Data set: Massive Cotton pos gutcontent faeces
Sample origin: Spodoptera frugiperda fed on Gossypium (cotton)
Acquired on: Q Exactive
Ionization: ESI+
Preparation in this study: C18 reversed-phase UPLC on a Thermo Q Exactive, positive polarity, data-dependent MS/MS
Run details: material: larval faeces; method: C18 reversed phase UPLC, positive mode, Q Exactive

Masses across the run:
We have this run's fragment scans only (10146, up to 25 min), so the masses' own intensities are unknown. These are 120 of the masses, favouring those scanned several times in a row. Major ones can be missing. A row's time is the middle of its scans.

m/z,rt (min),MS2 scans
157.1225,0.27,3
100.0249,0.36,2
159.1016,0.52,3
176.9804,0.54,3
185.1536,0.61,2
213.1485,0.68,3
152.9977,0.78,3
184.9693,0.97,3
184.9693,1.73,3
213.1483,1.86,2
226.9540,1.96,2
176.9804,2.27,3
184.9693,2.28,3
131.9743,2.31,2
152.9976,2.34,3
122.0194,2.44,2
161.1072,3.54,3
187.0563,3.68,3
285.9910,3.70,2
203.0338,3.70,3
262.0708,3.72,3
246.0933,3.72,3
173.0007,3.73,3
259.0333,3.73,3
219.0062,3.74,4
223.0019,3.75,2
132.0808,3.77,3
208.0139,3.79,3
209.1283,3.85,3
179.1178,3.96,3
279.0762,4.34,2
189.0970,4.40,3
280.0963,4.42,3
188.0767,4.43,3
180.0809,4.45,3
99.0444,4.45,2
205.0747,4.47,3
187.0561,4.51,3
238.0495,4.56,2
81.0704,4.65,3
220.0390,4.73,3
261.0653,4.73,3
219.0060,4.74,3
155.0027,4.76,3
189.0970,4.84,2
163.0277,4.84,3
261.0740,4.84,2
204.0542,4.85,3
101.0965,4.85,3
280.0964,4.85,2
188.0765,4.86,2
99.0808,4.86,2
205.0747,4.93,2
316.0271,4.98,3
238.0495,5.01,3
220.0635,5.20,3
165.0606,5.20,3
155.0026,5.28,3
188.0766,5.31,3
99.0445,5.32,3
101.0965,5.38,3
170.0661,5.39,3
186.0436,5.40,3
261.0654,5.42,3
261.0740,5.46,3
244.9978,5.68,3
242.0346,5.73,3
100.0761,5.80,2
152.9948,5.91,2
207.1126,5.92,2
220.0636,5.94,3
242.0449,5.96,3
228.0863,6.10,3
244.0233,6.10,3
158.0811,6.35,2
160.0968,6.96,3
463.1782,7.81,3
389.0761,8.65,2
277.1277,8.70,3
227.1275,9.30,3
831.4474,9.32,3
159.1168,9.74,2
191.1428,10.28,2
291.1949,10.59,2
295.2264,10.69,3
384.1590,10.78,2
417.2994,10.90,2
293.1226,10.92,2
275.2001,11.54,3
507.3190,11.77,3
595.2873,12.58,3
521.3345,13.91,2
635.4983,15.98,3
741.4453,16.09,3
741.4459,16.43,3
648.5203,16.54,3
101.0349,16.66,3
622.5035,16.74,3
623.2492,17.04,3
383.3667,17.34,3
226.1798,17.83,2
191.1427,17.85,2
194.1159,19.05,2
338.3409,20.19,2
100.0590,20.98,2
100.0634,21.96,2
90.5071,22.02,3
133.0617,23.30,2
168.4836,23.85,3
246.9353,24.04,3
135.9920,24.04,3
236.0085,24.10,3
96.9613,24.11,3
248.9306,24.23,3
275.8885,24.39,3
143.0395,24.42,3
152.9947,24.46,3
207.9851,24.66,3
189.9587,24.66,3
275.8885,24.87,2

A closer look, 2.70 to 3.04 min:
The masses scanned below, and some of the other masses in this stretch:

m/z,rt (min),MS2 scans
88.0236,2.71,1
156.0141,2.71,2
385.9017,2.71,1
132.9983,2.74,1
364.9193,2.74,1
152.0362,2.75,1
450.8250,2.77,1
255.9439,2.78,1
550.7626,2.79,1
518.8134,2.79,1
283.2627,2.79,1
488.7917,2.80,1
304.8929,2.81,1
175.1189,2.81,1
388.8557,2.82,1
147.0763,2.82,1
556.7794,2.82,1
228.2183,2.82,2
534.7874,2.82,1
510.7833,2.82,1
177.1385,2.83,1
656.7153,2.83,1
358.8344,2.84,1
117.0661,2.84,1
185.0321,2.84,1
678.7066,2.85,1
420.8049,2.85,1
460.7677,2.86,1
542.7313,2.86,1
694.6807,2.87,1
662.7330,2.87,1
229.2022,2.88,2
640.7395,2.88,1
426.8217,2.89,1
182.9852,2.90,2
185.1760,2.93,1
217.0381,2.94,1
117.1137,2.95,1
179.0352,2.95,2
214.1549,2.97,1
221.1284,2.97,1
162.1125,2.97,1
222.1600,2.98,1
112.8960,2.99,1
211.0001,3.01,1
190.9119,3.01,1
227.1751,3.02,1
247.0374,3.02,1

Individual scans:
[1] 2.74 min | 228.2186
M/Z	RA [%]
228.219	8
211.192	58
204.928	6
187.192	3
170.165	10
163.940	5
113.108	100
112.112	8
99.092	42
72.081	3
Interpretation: C11H26N5+; most likely C11H25N5 as [M+H]+. No structure assigned.
Peak formulas, by exact mass:
228.219 C11H26N5+ precursor
211.192 C11H23N4+ loss of NH3
170.165 C9H20N3+ loss of C2H6N2
113.108 C6H13N2+
112.112 C7H14N+
99.092 C5H11N2+

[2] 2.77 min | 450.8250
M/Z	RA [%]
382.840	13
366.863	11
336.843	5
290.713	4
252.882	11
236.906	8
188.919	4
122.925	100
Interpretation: Likely inorganic or metal-containing ion.

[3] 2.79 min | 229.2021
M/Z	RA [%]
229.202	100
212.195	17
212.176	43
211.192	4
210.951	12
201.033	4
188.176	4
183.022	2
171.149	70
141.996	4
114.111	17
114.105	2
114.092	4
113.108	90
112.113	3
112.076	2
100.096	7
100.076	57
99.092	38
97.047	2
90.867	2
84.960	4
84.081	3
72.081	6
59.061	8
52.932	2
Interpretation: C11H25N4O+; most likely C11H24N4O as [M+H]+. No structure assigned.
Peak formulas, by exact mass:
229.202 C11H25N4O+ precursor
212.176 C11H22N3O+ loss of NH3
211.192 C11H23N4+ loss of H2O
188.176 C9H22N3O+ loss of C2H3N
171.149 C9H19N2O+ loss of C2H6N2
114.092 C6H12NO+
113.108 C6H13N2+
100.076 C5H10NO+
99.092 C5H11N2+
72.081 C4H10N+
59.061 C2H7N2+
Structure candidates for C11H24N4O [M+H]+, most likely first:
CC(=N)NCCCCNCCCNC(C)=O (in silico) 0.13
none of these 0.87

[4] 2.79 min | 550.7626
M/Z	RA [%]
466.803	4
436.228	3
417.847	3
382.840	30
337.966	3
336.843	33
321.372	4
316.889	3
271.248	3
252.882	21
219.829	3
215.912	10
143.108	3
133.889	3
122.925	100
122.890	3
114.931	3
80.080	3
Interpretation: Likely inorganic or metal-containing ion.

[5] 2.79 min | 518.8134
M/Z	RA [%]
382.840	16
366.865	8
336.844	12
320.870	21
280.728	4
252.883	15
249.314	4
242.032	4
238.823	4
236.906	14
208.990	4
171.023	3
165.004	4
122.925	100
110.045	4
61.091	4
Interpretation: Likely inorganic or metal-containing ion.

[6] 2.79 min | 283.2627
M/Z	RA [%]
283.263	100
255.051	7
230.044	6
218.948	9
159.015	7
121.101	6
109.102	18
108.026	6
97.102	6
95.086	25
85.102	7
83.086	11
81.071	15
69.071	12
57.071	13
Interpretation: The ion is C18H35O2+.
Peak formulas, by exact mass:
283.263 C18H35O2+ precursor
121.101 C9H13+
109.102 C8H13+
97.102 C7H13+
95.086 C7H11+
85.102 C6H13+
83.086 C6H11+
81.071 C6H9+
69.071 C5H9+
57.071 C4H9+
Structure candidates for C18H34O2 [M+H]+, most likely first:
prop-2-enyl pentadecanoate, C=CCOC(=O)CCCCCCCCCCCCCC 0.08
omega-Cycloheptylundecanoic acid, O=C(O)CCCCCCCCCCC1CCCCCC1 0.05
octadecane-2,3-dione, CCCCCCCCCCCCCCCC(=O)C(C)=O 0.04
cyclopentyl tridecanoate, CCCCCCCCCCCCC(=O)OC1CCCC1 0.03
none of these 0.80

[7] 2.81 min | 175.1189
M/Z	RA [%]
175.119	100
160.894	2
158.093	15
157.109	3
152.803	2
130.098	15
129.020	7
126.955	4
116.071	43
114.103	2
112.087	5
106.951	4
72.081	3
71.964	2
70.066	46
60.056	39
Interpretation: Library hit: Arginine; C6H14N4O2; [M+H]+; N=C(N)NCCCC(N)C(=O)O. Stereochemistry is not determined. Class: Organic acids and derivatives > Carboxylic acids and derivatives.
Peak formulas, by exact mass:
175.119 C6H15N4O2+ precursor
158.093 C6H12N3O2+ loss of NH3
157.109 C6H13N4O+ loss of H2O
130.098 C5H12N3O+ loss of CH3NO
116.071 C5H10NO2+ loss of CH5N3
114.103 C5H12N3+ loss of CH3NO2
112.087 C5H10N3+ loss of CH5NO2
72.081 C4H10N+
70.066 C4H8N+

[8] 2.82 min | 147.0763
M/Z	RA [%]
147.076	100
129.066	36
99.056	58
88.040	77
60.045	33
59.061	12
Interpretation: C5H11N2O3+; most likely C5H10N2O3 as [M+H]+. No structure assigned.
Peak formulas, by exact mass:
147.076 C5H11N2O3+ precursor
129.066 C5H9N2O2+ loss of H2O
99.056 C4H7N2O+ loss of CH4O2
88.040 C3H6NO2+ loss of C2H5NO
60.045 C2H6NO+ loss of C3H5NO2
59.061 C2H7N2+ loss of C3H4O3

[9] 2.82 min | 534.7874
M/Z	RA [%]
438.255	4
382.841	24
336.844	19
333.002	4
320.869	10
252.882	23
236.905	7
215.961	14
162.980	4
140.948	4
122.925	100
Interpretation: Likely inorganic or metal-containing ion.

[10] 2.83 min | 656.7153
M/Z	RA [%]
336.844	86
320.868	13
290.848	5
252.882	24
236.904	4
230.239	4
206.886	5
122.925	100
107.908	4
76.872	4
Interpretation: Likely inorganic or metal-containing ion.

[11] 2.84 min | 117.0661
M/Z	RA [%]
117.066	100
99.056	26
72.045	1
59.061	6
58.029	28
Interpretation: C4H9N2O2+; most likely C4H8N2O2 as [M+H]+. No structure assigned.
Peak formulas, by exact mass:
117.066 C4H9N2O2+ precursor
99.056 C4H7N2O+ loss of H2O
72.045 C3H6NO+ loss of CH3NO
59.061 C2H7N2+ loss of C2H2O2
58.029 C2H4NO+ loss of C2H5NO
Structure candidates for C4H8N2O2 [M+H]+, most likely first:
N,N'-Dimethyloxamide, CNC(=O)C(=O)NC 0.10
4-hydroxy-1,3-dimethyl-1,3-diazetidin-2-one, CN1C(=O)N(C)C1O 0.03
none of these 0.87

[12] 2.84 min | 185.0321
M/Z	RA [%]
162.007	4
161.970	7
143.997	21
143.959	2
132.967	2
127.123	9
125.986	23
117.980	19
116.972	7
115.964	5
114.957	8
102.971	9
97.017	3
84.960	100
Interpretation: Appears at about the same time as scan 8, and the two masses fit one molecule, C5H10N2O3, as [M+H]+ there and [M+K]+ here. That would make the ion C5H10KN2O3+.

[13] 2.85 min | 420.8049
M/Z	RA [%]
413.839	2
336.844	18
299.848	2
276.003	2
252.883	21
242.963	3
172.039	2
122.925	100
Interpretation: Likely inorganic or metal-containing ion.

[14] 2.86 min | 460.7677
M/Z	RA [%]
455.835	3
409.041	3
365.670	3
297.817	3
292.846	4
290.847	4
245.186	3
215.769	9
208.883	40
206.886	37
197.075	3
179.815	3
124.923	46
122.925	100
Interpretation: Likely inorganic or metal-containing ion.

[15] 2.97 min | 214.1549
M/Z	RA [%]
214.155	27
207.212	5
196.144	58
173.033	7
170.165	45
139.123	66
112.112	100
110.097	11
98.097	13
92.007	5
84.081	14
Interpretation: C10H20N3O2+; most likely C10H19N3O2 as [M+H]+. No structure assigned.
Peak formulas, by exact mass:
214.155 C10H20N3O2+ precursor
196.144 C10H18N3O+ loss of H2O
170.165 C9H20N3+ loss of CO2
139.123 C8H15N2+ loss of C2H5NO2
112.112 C7H14N+
110.097 C7H12N+
98.097 C6H12N+
84.081 C5H10N+

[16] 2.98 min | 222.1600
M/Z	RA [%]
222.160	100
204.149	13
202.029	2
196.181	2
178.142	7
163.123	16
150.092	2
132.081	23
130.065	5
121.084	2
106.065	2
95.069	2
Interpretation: C12H20N3O+; most likely C12H19N3O as [M+H]+. No structure assigned.
Peak formulas, by exact mass:
222.160 C12H20N3O+ precursor
204.149 C12H18N3+ loss of H2O
163.123 C10H15N2+ loss of C2H5NO
150.092 C9H12NO+ loss of C3H8N2
132.081 C9H10N+ loss of C3H10N2O
130.065 C9H8N+
106.065 C7H8N+

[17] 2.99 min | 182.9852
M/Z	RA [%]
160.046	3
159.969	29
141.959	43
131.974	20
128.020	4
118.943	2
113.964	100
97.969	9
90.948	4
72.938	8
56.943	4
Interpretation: Likely inorganic or metal-containing ion.

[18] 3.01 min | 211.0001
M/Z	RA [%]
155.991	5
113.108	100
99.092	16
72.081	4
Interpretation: No confident formula. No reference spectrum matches.

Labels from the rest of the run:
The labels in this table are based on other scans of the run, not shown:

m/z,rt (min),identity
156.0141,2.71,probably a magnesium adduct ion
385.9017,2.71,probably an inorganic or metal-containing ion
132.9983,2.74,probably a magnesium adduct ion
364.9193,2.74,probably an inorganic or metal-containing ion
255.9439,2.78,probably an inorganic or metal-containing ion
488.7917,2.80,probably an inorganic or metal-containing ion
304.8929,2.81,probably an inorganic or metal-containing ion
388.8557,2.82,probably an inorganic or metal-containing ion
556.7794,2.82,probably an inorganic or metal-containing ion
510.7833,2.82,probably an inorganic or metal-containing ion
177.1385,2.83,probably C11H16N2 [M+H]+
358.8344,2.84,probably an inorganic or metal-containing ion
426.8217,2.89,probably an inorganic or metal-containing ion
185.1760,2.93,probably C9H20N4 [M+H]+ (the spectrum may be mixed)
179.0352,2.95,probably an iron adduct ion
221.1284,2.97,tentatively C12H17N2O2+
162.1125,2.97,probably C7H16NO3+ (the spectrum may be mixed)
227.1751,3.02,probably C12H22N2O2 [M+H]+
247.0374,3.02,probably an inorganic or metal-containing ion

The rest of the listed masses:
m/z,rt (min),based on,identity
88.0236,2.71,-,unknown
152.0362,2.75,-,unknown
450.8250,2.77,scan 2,probably an inorganic or metal-containing ion
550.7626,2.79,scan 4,probably an inorganic or metal-containing ion
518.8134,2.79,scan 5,probably an inorganic or metal-containing ion
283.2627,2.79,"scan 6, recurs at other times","C18H35O2+ (perhaps background, or a peak's tail)"
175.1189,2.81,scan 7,"putatively Arginine, C6H14N4O2 [M+H]+"
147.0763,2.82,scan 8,probably C5H10N2O3 [M+H]+
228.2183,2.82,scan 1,probably C11H25N5 [M+H]+
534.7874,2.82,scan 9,probably an inorganic or metal-containing ion
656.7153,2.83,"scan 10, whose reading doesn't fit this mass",unknown
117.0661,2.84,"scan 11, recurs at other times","probably C4H8N2O2 [M+H]+ (perhaps background, or a peak's tail)"
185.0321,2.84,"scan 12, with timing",probably [M+K]+ of the molecule that gives 147.0763 (C5H10N2O3)
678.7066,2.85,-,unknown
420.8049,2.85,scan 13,probably an inorganic or metal-containing ion
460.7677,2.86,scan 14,probably an inorganic or metal-containing ion
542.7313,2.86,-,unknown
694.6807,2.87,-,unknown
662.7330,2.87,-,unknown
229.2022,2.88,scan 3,probably C11H24N4O [M+H]+
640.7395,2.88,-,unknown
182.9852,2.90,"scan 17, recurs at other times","probably an inorganic or metal-containing ion (perhaps background, or a peak's tail)"
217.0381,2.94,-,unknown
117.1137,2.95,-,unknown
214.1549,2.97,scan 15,probably C10H19N3O2 [M+H]+
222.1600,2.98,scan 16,probably C12H19N3O [M+H]+
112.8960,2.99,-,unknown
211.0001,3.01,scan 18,unknown
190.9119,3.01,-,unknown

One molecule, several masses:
- At 2.82 min, 2 masses probably come from one molecule, C5H10N2O3: 147.0763 [M+H]+ and 185.0321 [M+K]+.